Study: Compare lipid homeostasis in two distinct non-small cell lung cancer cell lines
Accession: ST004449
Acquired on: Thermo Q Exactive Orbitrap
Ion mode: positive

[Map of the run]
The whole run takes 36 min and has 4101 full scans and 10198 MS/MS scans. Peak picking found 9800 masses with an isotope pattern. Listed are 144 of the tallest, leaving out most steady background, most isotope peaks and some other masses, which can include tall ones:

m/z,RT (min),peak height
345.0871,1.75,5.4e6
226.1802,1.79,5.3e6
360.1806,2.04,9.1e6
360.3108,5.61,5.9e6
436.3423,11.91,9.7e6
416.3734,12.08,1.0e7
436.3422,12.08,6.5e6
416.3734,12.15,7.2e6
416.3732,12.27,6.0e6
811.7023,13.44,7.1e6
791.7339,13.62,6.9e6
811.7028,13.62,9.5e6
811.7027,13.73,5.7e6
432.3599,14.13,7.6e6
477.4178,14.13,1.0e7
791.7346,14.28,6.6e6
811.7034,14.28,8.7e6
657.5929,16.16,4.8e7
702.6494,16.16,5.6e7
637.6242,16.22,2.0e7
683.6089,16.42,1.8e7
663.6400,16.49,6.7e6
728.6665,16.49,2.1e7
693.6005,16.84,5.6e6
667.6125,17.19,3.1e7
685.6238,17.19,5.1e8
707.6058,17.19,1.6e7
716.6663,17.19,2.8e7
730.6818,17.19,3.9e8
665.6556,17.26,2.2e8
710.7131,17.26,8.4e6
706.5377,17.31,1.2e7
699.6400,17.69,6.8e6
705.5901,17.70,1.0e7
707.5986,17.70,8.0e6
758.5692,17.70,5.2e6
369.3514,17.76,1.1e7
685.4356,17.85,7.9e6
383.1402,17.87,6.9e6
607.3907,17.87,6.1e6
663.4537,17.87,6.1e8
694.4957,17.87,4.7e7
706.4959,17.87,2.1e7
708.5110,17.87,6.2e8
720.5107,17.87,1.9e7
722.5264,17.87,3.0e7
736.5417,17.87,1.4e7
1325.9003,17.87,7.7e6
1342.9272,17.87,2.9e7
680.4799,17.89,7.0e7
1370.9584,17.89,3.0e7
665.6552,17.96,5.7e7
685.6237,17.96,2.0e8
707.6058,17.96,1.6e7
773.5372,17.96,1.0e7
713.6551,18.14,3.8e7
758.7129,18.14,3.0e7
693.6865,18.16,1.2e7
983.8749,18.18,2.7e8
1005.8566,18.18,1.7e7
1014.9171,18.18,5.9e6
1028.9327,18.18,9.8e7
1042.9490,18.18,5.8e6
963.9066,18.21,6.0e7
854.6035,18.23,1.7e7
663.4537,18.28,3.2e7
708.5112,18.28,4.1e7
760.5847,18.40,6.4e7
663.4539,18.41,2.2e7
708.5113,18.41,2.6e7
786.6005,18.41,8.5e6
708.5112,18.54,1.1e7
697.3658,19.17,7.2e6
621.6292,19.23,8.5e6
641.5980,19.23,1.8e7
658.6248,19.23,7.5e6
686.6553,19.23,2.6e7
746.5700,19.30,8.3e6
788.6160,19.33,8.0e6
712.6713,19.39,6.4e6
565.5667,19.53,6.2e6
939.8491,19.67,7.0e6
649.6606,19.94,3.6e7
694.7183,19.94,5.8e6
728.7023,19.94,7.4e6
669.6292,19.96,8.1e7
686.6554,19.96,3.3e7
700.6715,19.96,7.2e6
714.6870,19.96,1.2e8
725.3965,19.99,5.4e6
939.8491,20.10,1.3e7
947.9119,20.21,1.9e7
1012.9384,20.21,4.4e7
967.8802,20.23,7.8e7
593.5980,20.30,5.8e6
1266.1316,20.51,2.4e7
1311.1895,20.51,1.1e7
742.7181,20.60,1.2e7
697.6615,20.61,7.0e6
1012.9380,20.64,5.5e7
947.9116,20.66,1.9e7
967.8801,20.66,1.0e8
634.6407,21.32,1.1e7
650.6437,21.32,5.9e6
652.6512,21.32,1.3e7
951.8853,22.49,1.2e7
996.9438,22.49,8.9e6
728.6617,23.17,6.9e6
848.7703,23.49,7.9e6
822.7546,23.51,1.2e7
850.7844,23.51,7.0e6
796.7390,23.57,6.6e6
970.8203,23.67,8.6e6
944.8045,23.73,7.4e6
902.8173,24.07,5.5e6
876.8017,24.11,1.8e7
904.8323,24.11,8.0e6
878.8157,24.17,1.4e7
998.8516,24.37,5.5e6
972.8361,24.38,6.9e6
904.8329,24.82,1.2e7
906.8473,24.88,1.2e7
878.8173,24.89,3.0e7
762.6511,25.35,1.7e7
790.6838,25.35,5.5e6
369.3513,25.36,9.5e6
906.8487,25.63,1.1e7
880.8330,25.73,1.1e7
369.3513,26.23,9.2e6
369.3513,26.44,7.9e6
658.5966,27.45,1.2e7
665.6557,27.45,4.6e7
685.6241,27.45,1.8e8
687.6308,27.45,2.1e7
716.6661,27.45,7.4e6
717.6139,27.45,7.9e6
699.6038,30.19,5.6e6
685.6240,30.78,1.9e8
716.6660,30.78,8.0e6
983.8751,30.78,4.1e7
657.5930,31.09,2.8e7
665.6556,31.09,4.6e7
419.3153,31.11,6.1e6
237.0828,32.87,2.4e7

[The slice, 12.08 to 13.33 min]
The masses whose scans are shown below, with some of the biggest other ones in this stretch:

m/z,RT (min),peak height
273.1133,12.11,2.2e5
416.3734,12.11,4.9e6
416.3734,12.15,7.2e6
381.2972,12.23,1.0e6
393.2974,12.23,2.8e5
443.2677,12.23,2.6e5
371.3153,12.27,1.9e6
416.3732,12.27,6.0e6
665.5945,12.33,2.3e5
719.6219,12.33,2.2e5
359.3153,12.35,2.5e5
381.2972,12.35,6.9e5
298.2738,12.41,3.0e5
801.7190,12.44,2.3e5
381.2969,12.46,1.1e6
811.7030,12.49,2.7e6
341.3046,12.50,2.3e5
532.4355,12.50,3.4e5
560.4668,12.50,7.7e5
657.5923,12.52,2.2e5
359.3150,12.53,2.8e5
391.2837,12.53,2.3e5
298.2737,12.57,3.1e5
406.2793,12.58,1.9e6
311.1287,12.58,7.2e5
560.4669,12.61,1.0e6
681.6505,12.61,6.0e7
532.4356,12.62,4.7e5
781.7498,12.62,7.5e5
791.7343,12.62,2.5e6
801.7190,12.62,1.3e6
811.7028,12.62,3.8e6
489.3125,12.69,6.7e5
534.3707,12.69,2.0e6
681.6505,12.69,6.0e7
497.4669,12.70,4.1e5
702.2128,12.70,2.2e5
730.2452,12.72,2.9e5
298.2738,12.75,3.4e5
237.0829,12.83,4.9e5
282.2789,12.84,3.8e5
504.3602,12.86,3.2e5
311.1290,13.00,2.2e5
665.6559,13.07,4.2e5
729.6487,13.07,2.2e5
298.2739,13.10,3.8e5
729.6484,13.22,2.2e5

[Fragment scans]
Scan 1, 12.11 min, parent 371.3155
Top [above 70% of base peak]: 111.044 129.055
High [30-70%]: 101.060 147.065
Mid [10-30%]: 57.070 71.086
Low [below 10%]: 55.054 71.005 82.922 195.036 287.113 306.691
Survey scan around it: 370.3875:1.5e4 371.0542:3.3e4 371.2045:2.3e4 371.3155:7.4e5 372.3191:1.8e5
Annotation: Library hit: Di(2-ethylhexyl) adipate; C22H42O4; [M+H]+; CCC(CCCC)COC(=O)CCCCC(=O)OCC(CC)CCCC.
Peak formulas, by exact mass: 55.054: C4H7+ | 57.070: C4H9+ | 71.086: C5H11+ | 101.060: C5H9O2+ | 111.044: C6H7O2+ | 129.055: C6H9O3+ | 147.065: C6H11O4+

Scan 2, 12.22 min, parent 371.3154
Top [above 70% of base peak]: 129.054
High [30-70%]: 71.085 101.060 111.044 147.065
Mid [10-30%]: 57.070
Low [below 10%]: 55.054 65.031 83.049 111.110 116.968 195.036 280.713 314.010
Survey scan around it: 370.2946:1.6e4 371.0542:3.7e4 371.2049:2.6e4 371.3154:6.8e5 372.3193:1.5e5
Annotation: C22H42O4, seen as [M+H]+. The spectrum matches Di(2-ethylhexyl) adipate, CCCCC(CC)COC(=O)CCCCC(=O)OCC(CC)CCCC (MSI level 2).
Peak formulas, by exact mass: 55.054: C4H7+ | 57.070: C4H9+ | 71.085: C5H11+ | 83.049: C5H7O+ | 101.060: C5H9O2+ | 111.044: C6H7O2+ | 129.054: C6H9O3+ | 147.065: C6H11O4+

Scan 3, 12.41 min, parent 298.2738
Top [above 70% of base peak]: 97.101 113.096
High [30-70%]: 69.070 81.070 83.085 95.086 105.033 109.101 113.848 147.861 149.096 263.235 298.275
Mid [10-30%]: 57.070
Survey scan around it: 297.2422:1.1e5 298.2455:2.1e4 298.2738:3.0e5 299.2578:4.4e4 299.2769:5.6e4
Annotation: Ion formula C18H36NO2+; adduct and structure open. Estimated probability 0.99.
Peak formulas, by exact mass: 57.070: C4H9+ | 69.070: C5H9+ | 81.070: C6H9+ | 83.085: C6H11+ | 95.086: C7H11+ | 97.101: C7H13+ | 109.101: C8H13+ (C10H23NO2 lost) | 113.096: C7H13O+ (C11H23NO lost) | 149.096: C10H13O+ | 298.275: C18H36NO2+ precursor

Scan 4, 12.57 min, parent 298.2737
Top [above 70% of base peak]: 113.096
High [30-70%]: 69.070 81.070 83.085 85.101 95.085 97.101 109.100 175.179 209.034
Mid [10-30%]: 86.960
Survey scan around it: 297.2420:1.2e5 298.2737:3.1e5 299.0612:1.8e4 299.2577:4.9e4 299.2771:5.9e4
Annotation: Ion formula C18H36NO2+; adduct and structure open. Estimated probability 1.00.
Peak formulas, by exact mass: 69.070: C5H9+ | 81.070: C6H9+ | 83.085: C6H11+ | 85.101: C6H13+ | 95.085: C7H11+ | 97.101: C7H13+ | 109.100: C8H13+ (C10H23NO2 lost) | 113.096: C7H13O+ (C11H23NO lost)

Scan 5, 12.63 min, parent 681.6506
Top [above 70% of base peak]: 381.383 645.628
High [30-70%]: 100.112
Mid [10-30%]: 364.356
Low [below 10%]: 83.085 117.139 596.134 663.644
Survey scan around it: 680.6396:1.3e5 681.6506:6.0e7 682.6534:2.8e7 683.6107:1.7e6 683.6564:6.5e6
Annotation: [M+H]+ of C42H84N2O4; a weak lead is CCCCCCC(O)CCCCCCCCCCC(=O)NCCCCCCNC(=O)CCCCCCCCCCC(O)CCCCCC or something close to it. Estimated probability 0.51.
Peak formulas, by exact mass: 100.112: C6H14N+ | 117.139: C6H17N2+ | 364.356: C24H46NO+ | 381.383: C24H49N2O+ | 645.628: C42H81N2O2+ (2 H2O lost)

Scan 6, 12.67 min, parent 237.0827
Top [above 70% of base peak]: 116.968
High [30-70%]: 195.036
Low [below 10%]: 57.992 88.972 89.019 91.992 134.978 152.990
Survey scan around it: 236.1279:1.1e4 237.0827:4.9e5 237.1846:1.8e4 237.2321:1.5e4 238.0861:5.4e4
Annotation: Likely inorganic or metal-containing ion. Estimated probability 0.93.

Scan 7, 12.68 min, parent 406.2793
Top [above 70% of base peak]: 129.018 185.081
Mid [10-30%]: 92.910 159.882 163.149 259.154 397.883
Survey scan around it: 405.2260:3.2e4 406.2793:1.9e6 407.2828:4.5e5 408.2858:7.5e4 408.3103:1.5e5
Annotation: Likely formula C20H36O7 ([M+NH4]+, ion C20H40NO7+). Estimated probability 0.96.
Possible structures for C20H36O7 [M+NH4]+ (probability): 0.28 CCCCCCOC(=O)C(O)(CC(=O)OCCCC)CC(=O)OCCCC | 0.15 CCCCCCOC(=O)CC(O)(CC(=O)OCCCC)C(=O)OCCCC (in silico) | 0.04 tributyl 2-ethoxypropane-1,2,3-tricarboxylate, CCCCOC(=O)CC(CC(=O)OCCCC)(OCC)C(=O)OCCCC | 0.53 not listed
Peak formulas, by exact mass: 129.018: C5H5O4+ | 163.149: C12H19+ | 185.081: C9H13O4+ | 259.154: C13H23O5+ (C7H17NO2 lost)

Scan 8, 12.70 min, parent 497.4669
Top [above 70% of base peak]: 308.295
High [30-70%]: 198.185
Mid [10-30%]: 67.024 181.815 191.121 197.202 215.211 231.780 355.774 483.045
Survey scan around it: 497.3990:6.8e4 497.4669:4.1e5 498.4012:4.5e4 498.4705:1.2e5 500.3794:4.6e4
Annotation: Likely formula C30H60N2O3 ([M+H]+, ion C30H61N2O3+). Estimated probability 0.92.
Possible structures for C30H60N2O3 [M+H]+ (probability): 0.48 N-[2-(decanoylamino)ethyl]-12-hydroxyoctadecanamide, CCCCCCCCCC(=O)NCCNC(=O)CCCCCCCCCCC(O)CCCCCC | 0.52 not listed
Peak formulas, by exact mass: 197.202: C12H25N2+ | 198.185: C12H24NO+ | 215.211: C12H27N2O+ | 308.295: C20H38NO+ (C10H23NO2 lost)

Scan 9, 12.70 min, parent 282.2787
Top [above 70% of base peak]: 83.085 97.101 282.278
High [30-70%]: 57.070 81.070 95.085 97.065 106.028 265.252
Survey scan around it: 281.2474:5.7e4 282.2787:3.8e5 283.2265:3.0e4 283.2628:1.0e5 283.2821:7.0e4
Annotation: Ion formula C18H36NO+; adduct and structure open. Estimated probability 0.99.
Peak formulas, by exact mass: 57.070: C4H9+ | 81.070: C6H9+ | 83.085: C6H11+ (C12H25NO lost) | 95.085: C7H11+ (C11H25NO lost) | 97.065: C6H9O+ (C12H27N lost) | 97.101: C7H13+ (C11H23NO lost) | 265.252: C18H33O+ (NH3 lost) | 282.278: C18H36NO+ precursor

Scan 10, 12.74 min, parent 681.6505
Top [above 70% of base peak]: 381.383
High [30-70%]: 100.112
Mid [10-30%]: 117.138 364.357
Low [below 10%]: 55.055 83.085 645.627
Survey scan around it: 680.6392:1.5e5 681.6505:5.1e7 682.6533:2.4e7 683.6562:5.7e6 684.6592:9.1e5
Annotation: Ion formula C42H85N2O4+; adduct and structure open. Estimated probability 1.00.
Peak formulas, by exact mass: 100.112: C6H14N+ | 117.138: C6H17N2+ | 364.357: C24H46NO+ | 381.383: C24H49N2O+ | 645.627: C42H81N2O2+ (2 H2O lost)

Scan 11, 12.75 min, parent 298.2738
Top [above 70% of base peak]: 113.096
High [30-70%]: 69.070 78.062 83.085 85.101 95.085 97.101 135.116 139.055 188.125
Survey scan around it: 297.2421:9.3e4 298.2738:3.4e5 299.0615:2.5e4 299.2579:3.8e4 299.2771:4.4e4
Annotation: Ion formula C18H36NO2+; adduct and structure open. Estimated probability 1.00.
Peak formulas, by exact mass: 69.070: C5H9+ | 83.085: C6H11+ | 85.101: C6H13+ | 95.085: C7H11+ | 97.101: C7H13+ | 113.096: C7H13O+ (C11H23NO lost) | 135.116: C10H15+

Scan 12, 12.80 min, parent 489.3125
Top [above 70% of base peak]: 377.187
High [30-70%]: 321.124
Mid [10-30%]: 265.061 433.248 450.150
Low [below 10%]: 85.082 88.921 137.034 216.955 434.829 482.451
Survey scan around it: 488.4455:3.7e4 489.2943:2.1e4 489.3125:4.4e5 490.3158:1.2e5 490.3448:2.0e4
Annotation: Likely formula C29H45O4P ([M+H]+, ion C29H46O4P+). A better scan would help confirm this. Estimated probability 0.85.
Possible structures for C29H45O4P [M+H]+ (probability): 0.33 bis(2,4-ditert-butylphenyl) methyl phosphate, COP(=O)(Oc1ccc(C(C)(C)C)cc1C(C)(C)C)Oc1ccc(C(C)(C)C)cc1C(C)(C)C | 0.67 not listed
Peak formulas, by exact mass: 265.061: C13H14O4P+ | 321.124: C17H22O4P+ (C12H24 lost) | 377.187: C21H30O4P+ (C8H16 lost)

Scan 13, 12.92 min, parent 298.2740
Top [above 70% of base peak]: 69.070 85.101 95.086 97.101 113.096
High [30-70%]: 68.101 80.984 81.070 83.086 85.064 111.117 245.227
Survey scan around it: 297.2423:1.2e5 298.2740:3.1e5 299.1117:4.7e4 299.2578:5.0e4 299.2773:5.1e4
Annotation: Ion formula C18H36NO2+; adduct and structure open. Estimated probability 1.00.
Peak formulas, by exact mass: 69.070: C5H9+ | 81.070: C6H9+ | 83.086: C6H11+ | 85.064: C5H9O+ | 85.101: C6H13+ | 95.086: C7H11+ | 97.101: C7H13+ | 111.117: C8H15+ (C10H21NO2 lost) | 113.096: C7H13O+ (C11H23NO lost) | 245.227: C18H29+ (2 H2O + NH3 lost)

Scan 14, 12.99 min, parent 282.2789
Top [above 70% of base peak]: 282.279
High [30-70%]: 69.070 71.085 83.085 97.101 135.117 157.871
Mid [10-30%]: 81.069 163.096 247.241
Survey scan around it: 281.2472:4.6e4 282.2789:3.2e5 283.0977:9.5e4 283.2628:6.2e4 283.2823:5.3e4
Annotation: C18H35NO, [M+H]+: FA 18:1 amide or an isomer (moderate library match). The chain is known only by its carbons and double bonds.
Peak formulas, by exact mass: 69.070: C5H9+ | 71.085: C5H11+ | 81.069: C6H9+ | 83.085: C6H11+ (C12H25NO lost) | 97.101: C7H13+ (C11H23NO lost) | 135.117: C10H15+ | 282.279: C18H36NO+ precursor

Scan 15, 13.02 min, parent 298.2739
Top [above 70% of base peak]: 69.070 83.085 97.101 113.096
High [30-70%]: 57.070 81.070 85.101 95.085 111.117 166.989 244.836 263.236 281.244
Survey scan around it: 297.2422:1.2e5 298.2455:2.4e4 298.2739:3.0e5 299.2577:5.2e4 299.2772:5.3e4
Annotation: Ion formula C18H36NO2+; adduct and structure open. Estimated probability 1.00.
Peak formulas, by exact mass: 57.070: C4H9+ | 69.070: C5H9+ | 81.070: C6H9+ | 83.085: C6H11+ | 85.101: C6H13+ | 95.085: C7H11+ | 97.101: C7H13+ | 111.117: C8H15+ (C10H21NO2 lost) | 113.096: C7H13O+ (C11H23NO lost) | 263.236: C18H31O+ (H2O + NH3 lost)

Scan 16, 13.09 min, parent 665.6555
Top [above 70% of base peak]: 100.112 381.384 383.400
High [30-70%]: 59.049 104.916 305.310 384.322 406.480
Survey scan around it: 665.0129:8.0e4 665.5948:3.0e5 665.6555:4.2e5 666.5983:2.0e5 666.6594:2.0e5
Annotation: Likely formula C42H84N2O3 ([M+H]+, ion C42H85N2O3+). A better scan would help confirm this. Estimated probability 0.92.
Possible structures for C42H84N2O3 [M+H]+ (probability): 0.16 CCCCCCCCCCCCCCCCCC(=O)NCCCCCCNC(=O)CCCCCCCCCCC(O)CCCCCC (in silico) | 0.03 CCCCCCCCCCCCCCCCCC(=O)NCCCCCCNC(=O)CC(O)CCCCCCCCCCCCCCC (in silico) | 0.81 not listed
Peak formulas, by exact mass: 59.049: C3H7O+ | 100.112: C6H14N+ | 381.384: C24H49N2O+ | 383.400: C24H51N2O+

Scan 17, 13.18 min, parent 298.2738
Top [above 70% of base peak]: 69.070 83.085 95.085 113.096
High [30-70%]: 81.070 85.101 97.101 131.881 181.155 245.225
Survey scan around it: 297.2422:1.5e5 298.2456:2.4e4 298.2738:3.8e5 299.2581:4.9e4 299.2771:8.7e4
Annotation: Ion formula C18H36NO2+; adduct and structure open. Estimated probability 1.00.
Peak formulas, by exact mass: 69.070: C5H9+ | 81.070: C6H9+ | 83.085: C6H11+ | 85.101: C6H13+ | 95.085: C7H11+ | 97.101: C7H13+ | 113.096: C7H13O+ (C11H23NO lost)

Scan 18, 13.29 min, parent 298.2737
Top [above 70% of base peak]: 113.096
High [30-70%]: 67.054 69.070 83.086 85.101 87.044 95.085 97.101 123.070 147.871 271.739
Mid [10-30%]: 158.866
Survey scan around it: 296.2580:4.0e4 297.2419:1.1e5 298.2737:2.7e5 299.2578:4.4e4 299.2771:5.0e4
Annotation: Ion formula C18H36NO2+; adduct and structure open. Estimated probability 0.98.
Peak formulas, by exact mass: 67.054: C5H7+ | 69.070: C5H9+ | 83.086: C6H11+ | 85.101: C6H13+ | 87.044: C4H7O2+ | 95.085: C7H11+ | 97.101: C7H13+ | 113.096: C7H13O+ (C11H23NO lost)

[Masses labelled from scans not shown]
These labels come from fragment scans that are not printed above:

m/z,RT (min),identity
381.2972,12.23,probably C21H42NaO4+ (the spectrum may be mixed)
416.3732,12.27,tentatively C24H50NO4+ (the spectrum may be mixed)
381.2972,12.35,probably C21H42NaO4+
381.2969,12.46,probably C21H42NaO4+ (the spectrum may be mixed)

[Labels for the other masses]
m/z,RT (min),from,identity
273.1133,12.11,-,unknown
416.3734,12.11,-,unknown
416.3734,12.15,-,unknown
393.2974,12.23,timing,"probably [M+Na]+ of the molecule that gives 371.3153 (putatively Di(2-ethylhexyl) adipate), usually a lab contaminant"
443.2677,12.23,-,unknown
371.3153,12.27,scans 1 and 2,"putatively Di(2-ethylhexyl) adipate, C22H42O4 [M+H]+, usually a lab contaminant"
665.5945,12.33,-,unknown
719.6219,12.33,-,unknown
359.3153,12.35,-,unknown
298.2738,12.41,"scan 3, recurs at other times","C18H36NO2+ (perhaps background, or a peak's tail)"
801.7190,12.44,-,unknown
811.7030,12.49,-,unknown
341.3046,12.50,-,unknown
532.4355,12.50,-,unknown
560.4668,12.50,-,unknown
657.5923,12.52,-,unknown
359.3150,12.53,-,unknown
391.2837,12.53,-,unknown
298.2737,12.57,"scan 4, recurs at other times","C18H36NO2+ (perhaps background, or a peak's tail)"
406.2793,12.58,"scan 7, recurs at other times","probably C20H36O7 [M+NH4]+ (perhaps background, or a peak's tail)"
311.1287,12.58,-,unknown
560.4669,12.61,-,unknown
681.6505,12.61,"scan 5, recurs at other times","tentatively CCCCCCC(O)CCCCCCCCCCC(=O)NCCCCCCNC(=O)CCCCCCCCCCC(O)CCCCCC or an isomer, C42H84N2O4 [M+H]+, usually a lab contaminant (perhaps background, or a peak's tail)"
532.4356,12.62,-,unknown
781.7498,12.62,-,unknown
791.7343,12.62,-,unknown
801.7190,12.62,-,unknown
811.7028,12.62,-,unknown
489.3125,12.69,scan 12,probably C29H45O4P [M+H]+
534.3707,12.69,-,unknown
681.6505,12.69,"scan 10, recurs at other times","C42H85N2O4+ (perhaps background, or a peak's tail)"
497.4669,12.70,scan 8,probably C30H60N2O3 [M+H]+
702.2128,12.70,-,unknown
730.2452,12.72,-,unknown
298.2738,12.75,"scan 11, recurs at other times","C18H36NO2+ (perhaps background, or a peak's tail)"
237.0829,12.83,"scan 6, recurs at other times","probably an inorganic or metal-containing ion (perhaps background, or a peak's tail)"
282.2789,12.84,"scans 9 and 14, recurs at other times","tentatively FA 18:1 amide or an isomer, C18H35NO [M+H]+, usually a lab contaminant (perhaps background, or a peak's tail)"
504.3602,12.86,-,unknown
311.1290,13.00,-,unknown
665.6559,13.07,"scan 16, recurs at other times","probably C42H84N2O3 [M+H]+ (perhaps background, or a peak's tail)"
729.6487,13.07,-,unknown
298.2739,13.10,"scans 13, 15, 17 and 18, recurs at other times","C18H36NO2+ (perhaps background, or a peak's tail)"
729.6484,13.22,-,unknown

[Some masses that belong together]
- At 12.27 min, 2 masses probably come from one molecule, putatively Di(2-ethylhexyl) adipate (C22H42O4), usually a lab contaminant: 371.3153 [M+H]+ and 393.2974 [M+Na]+.